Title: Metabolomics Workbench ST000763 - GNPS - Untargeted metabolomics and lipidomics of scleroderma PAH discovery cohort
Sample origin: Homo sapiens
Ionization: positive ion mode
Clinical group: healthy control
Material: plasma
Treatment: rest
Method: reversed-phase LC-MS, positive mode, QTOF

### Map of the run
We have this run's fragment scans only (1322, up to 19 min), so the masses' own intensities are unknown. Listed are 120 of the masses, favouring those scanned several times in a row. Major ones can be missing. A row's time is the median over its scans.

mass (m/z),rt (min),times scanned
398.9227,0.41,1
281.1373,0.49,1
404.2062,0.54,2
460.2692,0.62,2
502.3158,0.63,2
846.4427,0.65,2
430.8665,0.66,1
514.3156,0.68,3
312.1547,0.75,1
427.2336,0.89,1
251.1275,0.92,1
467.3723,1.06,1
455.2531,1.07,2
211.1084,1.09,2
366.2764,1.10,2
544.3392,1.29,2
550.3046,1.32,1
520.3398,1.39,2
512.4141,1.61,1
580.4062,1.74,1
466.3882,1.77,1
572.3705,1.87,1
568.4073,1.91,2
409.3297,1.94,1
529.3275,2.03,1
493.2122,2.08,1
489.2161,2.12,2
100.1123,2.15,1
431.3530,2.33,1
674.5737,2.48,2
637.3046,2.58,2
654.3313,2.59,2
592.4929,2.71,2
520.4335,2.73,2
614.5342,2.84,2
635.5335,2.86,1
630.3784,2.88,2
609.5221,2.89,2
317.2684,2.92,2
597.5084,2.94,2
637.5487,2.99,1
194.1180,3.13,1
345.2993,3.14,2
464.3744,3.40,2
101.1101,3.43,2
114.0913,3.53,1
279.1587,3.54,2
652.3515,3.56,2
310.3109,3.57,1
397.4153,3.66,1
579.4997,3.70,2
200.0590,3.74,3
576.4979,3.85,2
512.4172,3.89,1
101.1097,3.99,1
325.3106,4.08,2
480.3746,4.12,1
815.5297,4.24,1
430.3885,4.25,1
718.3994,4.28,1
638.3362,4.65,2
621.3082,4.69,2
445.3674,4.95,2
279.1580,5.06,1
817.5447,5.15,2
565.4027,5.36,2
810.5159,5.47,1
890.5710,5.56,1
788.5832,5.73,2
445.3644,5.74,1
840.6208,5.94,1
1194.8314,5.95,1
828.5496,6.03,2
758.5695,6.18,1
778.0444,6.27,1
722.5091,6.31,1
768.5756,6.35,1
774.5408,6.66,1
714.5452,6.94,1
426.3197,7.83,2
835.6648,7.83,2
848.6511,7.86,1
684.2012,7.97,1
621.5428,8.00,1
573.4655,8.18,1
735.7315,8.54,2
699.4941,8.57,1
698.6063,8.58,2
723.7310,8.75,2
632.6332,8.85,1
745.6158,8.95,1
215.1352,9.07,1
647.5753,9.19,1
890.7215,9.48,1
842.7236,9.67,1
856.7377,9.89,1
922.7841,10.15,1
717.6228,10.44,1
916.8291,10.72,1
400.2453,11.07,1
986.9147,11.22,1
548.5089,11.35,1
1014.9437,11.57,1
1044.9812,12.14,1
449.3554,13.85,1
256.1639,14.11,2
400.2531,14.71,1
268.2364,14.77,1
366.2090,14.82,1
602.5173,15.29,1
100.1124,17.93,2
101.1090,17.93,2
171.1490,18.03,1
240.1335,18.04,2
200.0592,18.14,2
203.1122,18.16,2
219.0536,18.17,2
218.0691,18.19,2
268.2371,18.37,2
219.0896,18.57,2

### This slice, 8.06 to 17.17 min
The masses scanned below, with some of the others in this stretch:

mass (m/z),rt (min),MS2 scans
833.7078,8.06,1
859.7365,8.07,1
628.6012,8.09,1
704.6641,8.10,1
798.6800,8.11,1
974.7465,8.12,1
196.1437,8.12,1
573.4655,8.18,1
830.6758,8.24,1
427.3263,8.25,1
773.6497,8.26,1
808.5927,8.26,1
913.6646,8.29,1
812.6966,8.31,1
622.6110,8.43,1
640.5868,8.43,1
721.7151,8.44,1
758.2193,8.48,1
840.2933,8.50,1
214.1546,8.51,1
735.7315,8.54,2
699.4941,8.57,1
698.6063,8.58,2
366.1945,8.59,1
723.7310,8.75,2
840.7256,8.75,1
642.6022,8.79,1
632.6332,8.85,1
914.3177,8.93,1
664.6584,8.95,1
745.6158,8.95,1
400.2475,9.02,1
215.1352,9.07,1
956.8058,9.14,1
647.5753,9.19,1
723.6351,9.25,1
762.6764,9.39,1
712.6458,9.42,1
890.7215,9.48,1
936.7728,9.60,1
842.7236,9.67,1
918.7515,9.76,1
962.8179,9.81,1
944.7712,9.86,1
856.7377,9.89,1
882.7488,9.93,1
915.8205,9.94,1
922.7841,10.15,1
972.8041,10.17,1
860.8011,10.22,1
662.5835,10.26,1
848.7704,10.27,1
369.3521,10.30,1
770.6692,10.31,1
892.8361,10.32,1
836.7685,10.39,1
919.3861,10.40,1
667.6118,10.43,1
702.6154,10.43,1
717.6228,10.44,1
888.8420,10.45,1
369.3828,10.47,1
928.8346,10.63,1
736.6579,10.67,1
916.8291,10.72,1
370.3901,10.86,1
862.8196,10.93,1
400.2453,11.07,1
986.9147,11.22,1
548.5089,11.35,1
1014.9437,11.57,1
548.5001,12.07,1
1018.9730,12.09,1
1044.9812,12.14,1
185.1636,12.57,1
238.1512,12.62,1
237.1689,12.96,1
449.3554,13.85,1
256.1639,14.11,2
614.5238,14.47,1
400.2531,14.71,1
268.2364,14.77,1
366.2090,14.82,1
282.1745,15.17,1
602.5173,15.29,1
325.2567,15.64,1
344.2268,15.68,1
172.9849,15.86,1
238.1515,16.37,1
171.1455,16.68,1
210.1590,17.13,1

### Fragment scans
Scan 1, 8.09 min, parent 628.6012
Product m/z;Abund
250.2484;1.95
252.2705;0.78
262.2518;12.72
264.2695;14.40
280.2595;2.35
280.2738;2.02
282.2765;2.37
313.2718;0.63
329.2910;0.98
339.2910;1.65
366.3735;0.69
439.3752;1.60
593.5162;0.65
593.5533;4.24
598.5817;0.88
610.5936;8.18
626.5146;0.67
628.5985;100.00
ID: Ion formula C42H78NO2+; adduct and structure open.
Annotated peaks: 252.2705: C17H34N+ | 262.2518: C18H32N+ | 264.2695: C18H34N+ | 366.3735: C24H48NO+ | 610.5936: C42H76NO+ | 628.5985: C42H78NO2+ precursor

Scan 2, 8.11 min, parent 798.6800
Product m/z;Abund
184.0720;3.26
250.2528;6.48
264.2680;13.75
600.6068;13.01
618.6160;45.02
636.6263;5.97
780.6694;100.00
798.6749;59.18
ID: C47H92NO8+ fits the precursor's mass; [M+H]+ of C47H91NO8. Structure not assigned.
Annotated peaks: 250.2528: C17H32N+ | 264.2680: C18H34N+ | 600.6068: C41H78NO+ | 618.6160: C41H80NO2+ | 636.6263: C41H82NO3+ | 780.6694: C47H90NO7+ | 798.6749: C47H92NO8+ precursor

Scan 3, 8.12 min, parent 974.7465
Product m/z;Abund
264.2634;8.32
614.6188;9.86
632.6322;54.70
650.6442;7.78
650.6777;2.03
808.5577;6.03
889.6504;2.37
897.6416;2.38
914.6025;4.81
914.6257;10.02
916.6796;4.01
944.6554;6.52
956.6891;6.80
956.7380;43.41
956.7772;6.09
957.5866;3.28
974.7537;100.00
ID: Ion C54H104NO13+, likely [M+H]+ of C54H103NO13; structure open. Class: Sphingolipids.
Annotated peaks: 632.6322: C42H82NO2+ | 650.6442: C42H84NO3+ | 916.6796: C50H94NO13+ | 956.7380: C54H102NO12+ | 974.7537: C54H104NO13+ precursor

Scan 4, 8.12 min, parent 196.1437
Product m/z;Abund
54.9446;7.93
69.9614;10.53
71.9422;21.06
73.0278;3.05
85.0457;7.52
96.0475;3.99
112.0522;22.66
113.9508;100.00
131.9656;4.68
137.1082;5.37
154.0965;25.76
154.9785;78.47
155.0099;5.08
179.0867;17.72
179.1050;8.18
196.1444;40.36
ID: Best ion formula, uncertain: C10H18N3O+. Another ion of the same compound would help confirm this. Much of the strong signal is not assigned to this ion.

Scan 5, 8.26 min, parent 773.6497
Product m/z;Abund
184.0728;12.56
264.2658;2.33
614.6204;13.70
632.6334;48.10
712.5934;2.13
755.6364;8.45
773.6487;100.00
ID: Ion formula C44H90N2O6P+; adduct and structure open. Class: Organic phosphoric acids and derivatives.
Annotated peaks: 184.0728: C5H15NO4P+ | 614.6204: C42H80NO+ | 632.6334: C42H82NO2+ | 773.6487: C44H90N2O6P+ precursor

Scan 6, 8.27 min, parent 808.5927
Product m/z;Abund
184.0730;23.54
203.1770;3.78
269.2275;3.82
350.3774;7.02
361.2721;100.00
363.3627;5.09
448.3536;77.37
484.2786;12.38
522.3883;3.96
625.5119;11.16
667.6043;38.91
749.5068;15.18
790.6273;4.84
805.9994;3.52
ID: Likely the lipid PC 38:5 (C46H82NO8P, [M+H]+).
Annotated peaks: 184.0730: C5H15NO4P+ | 350.3774: C24H48N+ | 361.2721: C23H37O3+ | 363.3627: C25H47O+ | 448.3536: C24H51NO4P+ | 667.6043: C45H79O3+ | 749.5068: C43H74O8P+

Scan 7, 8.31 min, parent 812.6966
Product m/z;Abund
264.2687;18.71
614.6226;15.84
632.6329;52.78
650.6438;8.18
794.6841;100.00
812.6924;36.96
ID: Ion formula C48H94NO8+; adduct and structure open. Class: Sphingolipids.
Annotated peaks: 264.2687: C18H34N+ | 614.6226: C42H80NO+ | 632.6329: C42H82NO2+ | 650.6438: C42H84NO3+ | 794.6841: C48H92NO7+ | 812.6924: C48H94NO8+ precursor

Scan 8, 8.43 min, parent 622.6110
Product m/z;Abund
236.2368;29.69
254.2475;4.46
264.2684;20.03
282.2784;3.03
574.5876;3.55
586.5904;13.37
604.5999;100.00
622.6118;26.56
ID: Ion formula C40H80NO3+; adduct and structure open. Class: Sphingolipids.
Annotated peaks: 236.2368: C16H30N+ | 254.2475: C16H32NO+ | 264.2684: C18H34N+ | 586.5904: C40H76NO+ | 604.5999: C40H78NO2+ | 622.6118: C40H80NO3+ precursor

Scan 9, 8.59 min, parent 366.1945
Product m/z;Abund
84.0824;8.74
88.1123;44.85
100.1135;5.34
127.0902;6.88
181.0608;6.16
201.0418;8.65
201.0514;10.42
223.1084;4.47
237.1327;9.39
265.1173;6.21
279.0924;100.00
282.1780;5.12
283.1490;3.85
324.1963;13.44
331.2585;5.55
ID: Small ions: 100.1135 C6H14N+, 88.1123 C5H14N+.

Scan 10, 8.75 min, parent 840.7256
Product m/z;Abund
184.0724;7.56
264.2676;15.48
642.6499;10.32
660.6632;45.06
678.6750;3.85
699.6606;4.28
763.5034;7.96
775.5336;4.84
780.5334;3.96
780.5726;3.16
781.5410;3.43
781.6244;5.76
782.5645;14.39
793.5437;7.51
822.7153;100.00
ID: Ion C50H98NO8+, likely [M+H]+ of C50H97NO8; structure open. Class: Sphingolipids.
Annotated peaks: 264.2676: C18H34N+ | 642.6499: C44H84NO+ | 660.6632: C44H86NO2+ | 699.6606: C47H87O3+ | 822.7153: C50H96NO7+

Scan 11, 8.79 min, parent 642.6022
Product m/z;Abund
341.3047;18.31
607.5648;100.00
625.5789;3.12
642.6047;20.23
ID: Best ion formula, uncertain: C39H80NO5+.
Annotated peaks: 341.3047: C21H41O3+ | 607.5648: C39H75O4+ | 642.6047: C39H80NO5+ precursor

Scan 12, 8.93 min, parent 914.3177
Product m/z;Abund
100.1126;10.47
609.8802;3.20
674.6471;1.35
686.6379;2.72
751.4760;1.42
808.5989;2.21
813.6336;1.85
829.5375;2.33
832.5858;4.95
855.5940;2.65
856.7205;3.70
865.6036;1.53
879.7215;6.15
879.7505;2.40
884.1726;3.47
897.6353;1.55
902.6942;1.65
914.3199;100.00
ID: Small ions: 100.1126 C6H14N+.

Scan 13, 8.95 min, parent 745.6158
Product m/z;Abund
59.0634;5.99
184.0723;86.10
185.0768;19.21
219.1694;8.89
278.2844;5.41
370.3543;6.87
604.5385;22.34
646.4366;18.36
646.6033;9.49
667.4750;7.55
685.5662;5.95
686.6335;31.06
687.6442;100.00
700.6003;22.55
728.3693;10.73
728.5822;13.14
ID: Best ion formula, uncertain: C42H86N2O6P+. This scan alone may not settle the call.

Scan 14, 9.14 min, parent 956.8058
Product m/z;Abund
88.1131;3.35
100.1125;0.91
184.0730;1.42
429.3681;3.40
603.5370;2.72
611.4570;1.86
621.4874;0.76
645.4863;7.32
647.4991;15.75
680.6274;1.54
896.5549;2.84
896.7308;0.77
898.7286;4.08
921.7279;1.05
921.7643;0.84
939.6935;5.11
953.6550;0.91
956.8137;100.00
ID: Small ions: 100.1125 C6H14N+, 88.1131 C5H14N+.

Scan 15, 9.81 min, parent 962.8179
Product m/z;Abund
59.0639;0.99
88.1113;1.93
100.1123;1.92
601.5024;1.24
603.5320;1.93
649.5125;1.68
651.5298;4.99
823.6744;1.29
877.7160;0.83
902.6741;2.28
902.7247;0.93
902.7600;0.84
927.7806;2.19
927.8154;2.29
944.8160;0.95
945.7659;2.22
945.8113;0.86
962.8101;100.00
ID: Best ion formula, uncertain: C62H108NO6+. Class: Glycerolipids.
Annotated peaks: 601.5024: C42H65O2+ | 603.5320: C39H71O4+ | 651.5298: C43H71O4+ | 902.7600: C59H100NO5+ | 927.7806: C62H103O5+ | 962.8101: C62H108NO6+ precursor

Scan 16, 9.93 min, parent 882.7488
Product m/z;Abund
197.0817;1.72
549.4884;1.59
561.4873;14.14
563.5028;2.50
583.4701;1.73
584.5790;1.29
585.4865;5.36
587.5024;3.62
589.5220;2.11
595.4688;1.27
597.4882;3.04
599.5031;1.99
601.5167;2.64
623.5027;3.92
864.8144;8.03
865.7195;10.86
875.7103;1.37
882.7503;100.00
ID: Ion formula C56H100NO6+; adduct and structure open. Class: Glycerolipids.
Annotated peaks: 197.0817: C10H13O4+ | 549.4884: C35H65O4+ | 561.4873: C36H65O4+ | 563.5028: C36H67O4+ | 583.4701: C38H63O4+ | 584.5790: C40H74NO+ | 585.4865: C38H65O4+ | 587.5024: C38H67O4+ | 589.5220: C38H69O4+ | 595.4688: C39H63O4+ | 597.4882: C39H65O4+ | 599.5031: C39H67O4+ | 601.5167: C39H69O4+ | 623.5027: C41H67O4+ | 882.7503: C56H100NO6+ precursor

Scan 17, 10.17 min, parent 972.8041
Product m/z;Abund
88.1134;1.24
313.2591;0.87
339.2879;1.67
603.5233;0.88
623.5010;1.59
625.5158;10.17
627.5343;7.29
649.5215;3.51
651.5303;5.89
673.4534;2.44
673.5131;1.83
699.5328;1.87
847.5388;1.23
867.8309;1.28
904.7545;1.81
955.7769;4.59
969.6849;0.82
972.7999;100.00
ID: Ion formula C63H106NO6+; adduct and structure open. Class: Glycerolipids.
Annotated peaks: 339.2879: C21H39O3+ | 623.5010: C41H67O4+ | 625.5158: C41H69O4+ | 627.5343: C41H71O4+ | 649.5215: C43H69O4+ | 651.5303: C43H71O4+ | 699.5328: C47H71O4+ | 904.7545: C62H98NO3+ | 955.7769: C63H103O6+ | 972.7999: C63H106NO6+ precursor

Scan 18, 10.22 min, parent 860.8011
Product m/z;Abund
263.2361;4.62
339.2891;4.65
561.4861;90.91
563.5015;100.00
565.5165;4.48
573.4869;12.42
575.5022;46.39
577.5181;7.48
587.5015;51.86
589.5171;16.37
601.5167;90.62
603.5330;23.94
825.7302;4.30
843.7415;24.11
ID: Best ion formula, uncertain: C55H106NO5+.
Annotated peaks: 263.2361: C18H31O+ | 339.2891: C21H39O3+ | 561.4861: C36H65O4+ | 563.5015: C36H67O4+ | 565.5165: C36H69O4+ | 575.5022: C37H67O4+ | 577.5181: C37H69O4+ | 589.5171: C38H69O4+ | 603.5330: C39H71O4+

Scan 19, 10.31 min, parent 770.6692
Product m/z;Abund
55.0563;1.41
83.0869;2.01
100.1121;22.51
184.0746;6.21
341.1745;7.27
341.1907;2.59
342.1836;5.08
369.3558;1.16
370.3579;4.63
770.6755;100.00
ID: Small ions: 100.1121 C6H14N+, 83.0869 C6H11+.

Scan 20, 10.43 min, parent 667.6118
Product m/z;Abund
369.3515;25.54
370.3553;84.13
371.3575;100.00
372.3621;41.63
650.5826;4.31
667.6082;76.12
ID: Ranked ion formulas (unconfirmed): C44H79N2O2+, score 0.74. Under C44H79N2O2+: peaks explained: 650.5826 C44H76NO2+, 369.3515 C27H45+.

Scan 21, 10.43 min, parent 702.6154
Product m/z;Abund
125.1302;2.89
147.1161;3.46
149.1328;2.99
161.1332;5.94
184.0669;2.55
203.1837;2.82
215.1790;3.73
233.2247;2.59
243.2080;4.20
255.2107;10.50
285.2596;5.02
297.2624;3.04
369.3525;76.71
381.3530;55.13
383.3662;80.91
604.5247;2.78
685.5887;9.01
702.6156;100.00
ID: [M+NH4]+ of CE 21:5, C48H76O2 (rule-based lipid annotation).
Annotated peaks: 147.1161: C11H15+ | 161.1332: C12H17+ | 215.1790: C16H23+ | 255.2107: C19H27+ | 285.2596: C21H33+ | 369.3525: C27H45+ | 381.3530: C28H45+ | 383.3662: C28H47+ | 685.5887: C48H77O2+ | 702.6156: C48H80NO2+ precursor

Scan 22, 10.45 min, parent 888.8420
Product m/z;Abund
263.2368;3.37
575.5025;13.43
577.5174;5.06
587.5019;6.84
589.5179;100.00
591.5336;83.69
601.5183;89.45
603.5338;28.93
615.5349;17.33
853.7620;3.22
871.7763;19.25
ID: C57H110NO5+ fits the precursor's mass; [M+NH4]+ of C57H106O5. Structure not assigned.
Annotated peaks: 575.5025: C37H67O4+ | 577.5174: C37H69O4+ | 589.5179: C38H69O4+ | 591.5336: C38H71O4+ | 603.5338: C39H71O4+

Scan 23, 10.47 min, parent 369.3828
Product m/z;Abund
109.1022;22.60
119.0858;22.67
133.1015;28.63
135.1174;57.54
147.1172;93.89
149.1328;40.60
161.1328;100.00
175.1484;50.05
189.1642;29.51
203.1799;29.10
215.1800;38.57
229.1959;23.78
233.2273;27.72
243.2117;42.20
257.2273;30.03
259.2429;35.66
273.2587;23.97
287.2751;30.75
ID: Small ions: 161.1328 C12H17+, 149.1328 C11H17+, 147.1172 C11H15+, 135.1174 C10H15+, 133.1015 C10H13+, 119.0858 C9H11+, 109.1022 C8H13+. Ranked ion formulas (unconfirmed): C23H49N2O+, score 0.13.

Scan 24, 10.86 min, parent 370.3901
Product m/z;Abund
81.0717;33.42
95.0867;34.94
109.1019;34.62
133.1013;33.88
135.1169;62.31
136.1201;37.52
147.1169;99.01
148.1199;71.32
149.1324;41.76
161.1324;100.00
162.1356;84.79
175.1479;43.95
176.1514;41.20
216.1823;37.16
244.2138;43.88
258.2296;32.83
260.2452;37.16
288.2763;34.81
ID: Small ions: 149.1324 C11H17+, 147.1169 C11H15+, 135.1169 C10H15+, 133.1013 C10H13+, 109.1019 C8H13+, 95.0867 C7H11+.

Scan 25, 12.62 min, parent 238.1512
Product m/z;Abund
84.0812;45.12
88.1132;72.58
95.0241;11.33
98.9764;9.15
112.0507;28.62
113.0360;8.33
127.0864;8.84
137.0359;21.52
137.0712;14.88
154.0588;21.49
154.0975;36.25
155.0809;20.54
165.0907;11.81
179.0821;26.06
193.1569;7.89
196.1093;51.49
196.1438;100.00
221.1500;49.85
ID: Small ions: 84.0812 C5H10N+. Often a marker: 84.0812 (lysine or pipecolate immonium); isomers are possible.

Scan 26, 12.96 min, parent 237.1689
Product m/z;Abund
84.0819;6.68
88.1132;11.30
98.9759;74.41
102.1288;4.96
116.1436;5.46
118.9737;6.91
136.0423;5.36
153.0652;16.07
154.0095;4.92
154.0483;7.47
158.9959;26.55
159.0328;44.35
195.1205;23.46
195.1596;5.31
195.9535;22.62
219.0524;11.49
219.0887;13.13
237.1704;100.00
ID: Small ions: 116.1436 C7H18N+, 102.1288 C6H16N+, 88.1132 C5H14N+, 84.0819 C5H10N+.

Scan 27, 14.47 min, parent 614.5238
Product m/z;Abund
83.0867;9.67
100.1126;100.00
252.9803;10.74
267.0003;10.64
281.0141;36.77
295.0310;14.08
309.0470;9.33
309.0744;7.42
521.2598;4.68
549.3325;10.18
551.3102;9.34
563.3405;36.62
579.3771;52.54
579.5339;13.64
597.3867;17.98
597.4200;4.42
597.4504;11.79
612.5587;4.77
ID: Small ions: 100.1126 C6H14N+, 83.0867 C6H11+.

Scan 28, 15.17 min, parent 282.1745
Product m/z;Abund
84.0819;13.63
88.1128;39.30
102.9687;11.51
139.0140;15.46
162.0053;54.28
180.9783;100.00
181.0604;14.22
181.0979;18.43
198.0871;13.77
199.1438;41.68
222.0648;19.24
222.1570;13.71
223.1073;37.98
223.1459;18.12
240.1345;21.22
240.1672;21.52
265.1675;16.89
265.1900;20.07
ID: Small ions: 88.1128 C5H14N+, 84.0819 C5H10N+.

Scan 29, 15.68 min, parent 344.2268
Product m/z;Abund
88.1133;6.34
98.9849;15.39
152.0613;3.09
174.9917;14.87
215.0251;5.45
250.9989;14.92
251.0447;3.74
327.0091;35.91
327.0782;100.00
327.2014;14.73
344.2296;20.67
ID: Best ion formula, uncertain: C14H34NO8+. The call may need more than this one scan. Much of the strong signal is not assigned to this ion.

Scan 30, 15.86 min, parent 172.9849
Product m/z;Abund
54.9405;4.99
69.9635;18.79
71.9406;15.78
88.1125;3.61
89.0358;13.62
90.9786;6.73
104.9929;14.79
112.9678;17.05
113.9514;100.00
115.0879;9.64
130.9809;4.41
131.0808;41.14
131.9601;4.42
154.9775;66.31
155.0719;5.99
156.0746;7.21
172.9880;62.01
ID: Reads as inorganic or metal-containing ion.

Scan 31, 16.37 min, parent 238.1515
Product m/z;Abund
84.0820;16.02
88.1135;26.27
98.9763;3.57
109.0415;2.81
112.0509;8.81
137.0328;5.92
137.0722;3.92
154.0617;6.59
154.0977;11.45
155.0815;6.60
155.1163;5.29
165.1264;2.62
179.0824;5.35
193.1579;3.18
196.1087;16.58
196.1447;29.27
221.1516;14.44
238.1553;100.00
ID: Unassigned.

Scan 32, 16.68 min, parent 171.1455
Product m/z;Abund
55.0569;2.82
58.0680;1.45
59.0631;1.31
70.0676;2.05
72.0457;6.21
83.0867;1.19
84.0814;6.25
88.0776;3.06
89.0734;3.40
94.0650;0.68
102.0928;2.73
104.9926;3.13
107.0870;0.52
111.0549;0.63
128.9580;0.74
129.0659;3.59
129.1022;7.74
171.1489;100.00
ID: Unknown.

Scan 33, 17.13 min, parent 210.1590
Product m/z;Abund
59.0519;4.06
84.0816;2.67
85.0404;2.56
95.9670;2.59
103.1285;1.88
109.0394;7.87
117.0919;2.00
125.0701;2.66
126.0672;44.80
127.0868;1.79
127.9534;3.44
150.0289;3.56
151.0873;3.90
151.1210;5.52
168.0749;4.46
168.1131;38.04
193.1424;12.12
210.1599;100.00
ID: Best ion formula, uncertain: C11H20N3O+. The call may need more than this one scan.
Annotated peaks: 84.0816: C5H10N+ | 85.0404: C3H5N2O+ | 109.0394: C5H5N2O+ | 125.0701: C6H9N2O+ | 126.0672: C5H8N3O+ | 151.0873: C8H11N2O+ | 168.1131: C8H14N3O+ | 210.1599: C11H20N3O+ precursor

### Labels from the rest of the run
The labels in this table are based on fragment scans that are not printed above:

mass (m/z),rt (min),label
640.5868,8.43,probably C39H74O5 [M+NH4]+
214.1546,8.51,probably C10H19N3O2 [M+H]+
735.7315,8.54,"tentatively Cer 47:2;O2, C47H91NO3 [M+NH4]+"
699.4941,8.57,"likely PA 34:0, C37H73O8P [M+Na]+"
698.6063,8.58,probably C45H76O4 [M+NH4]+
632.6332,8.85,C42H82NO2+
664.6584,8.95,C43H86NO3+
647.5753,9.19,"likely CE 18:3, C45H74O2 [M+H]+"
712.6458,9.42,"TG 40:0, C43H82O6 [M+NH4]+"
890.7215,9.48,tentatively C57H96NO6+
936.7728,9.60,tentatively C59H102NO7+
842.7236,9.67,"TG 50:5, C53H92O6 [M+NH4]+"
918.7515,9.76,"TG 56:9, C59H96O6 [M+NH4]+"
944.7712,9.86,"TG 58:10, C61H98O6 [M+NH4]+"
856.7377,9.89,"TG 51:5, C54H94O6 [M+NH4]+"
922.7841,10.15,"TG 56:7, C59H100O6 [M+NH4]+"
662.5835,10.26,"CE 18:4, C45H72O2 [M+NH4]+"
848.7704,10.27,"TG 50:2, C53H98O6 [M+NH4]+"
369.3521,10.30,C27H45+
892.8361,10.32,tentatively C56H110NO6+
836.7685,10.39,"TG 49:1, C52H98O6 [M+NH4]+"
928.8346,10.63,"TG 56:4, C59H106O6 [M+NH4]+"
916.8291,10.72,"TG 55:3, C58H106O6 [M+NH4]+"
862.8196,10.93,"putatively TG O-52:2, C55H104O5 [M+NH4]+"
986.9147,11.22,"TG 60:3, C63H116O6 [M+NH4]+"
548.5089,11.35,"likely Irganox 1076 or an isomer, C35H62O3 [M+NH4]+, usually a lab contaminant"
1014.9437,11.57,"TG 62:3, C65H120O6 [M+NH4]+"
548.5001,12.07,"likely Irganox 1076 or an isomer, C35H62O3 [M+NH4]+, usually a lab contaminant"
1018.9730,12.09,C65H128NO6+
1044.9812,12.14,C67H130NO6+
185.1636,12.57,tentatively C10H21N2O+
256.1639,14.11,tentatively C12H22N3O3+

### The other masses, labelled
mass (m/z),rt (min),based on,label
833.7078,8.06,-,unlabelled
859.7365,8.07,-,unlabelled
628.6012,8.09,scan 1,C42H78NO2+
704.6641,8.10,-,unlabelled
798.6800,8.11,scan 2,probably C47H91NO8 [M+H]+
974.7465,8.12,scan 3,probably C54H103NO13 [M+H]+
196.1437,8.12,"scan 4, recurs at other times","tentatively C10H18N3O+ (the spectrum may be mixed) (perhaps background, or a peak's tail)"
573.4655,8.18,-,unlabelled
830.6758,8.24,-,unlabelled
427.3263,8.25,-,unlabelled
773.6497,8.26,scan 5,C44H90N2O6P+
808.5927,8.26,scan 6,"likely PC 38:5, C46H82NO8P [M+H]+"
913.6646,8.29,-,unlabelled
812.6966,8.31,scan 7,C48H94NO8+
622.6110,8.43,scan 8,C40H80NO3+
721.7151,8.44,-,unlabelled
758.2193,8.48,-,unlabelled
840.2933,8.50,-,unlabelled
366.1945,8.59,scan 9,unlabelled
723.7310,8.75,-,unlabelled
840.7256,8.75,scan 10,probably C50H97NO8 [M+H]+
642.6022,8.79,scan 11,tentatively C39H80NO5+
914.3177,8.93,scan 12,unlabelled
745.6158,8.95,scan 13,tentatively C42H86N2O6P+
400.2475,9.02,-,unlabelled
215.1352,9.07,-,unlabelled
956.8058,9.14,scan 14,unlabelled
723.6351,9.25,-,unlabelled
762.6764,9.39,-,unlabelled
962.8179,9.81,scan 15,tentatively C62H108NO6+
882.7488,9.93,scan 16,C56H100NO6+
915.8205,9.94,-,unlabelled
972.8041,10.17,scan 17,C63H106NO6+
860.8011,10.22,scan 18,tentatively C55H106NO5+
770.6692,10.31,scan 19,unlabelled
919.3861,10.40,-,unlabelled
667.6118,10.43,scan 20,unlabelled
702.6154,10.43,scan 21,"CE 21:5, C48H76O2 [M+NH4]+"
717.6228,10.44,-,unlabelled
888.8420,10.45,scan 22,probably C57H106O5 [M+NH4]+
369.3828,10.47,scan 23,unlabelled
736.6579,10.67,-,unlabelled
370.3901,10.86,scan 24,unlabelled
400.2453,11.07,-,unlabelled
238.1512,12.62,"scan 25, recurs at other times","unlabelled (perhaps background, or a peak's tail)"
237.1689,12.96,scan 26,unlabelled
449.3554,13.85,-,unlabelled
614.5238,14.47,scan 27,unlabelled
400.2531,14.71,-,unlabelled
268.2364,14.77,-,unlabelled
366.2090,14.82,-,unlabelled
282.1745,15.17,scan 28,unlabelled
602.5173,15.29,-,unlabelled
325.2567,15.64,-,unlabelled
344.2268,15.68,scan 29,tentatively C14H34NO8+ (the spectrum may be mixed)
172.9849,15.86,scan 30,probably an inorganic or metal-containing ion
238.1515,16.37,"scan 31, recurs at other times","unlabelled (perhaps background, or a peak's tail)"
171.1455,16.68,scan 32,unlabelled
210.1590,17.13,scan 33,tentatively C11H20N3O+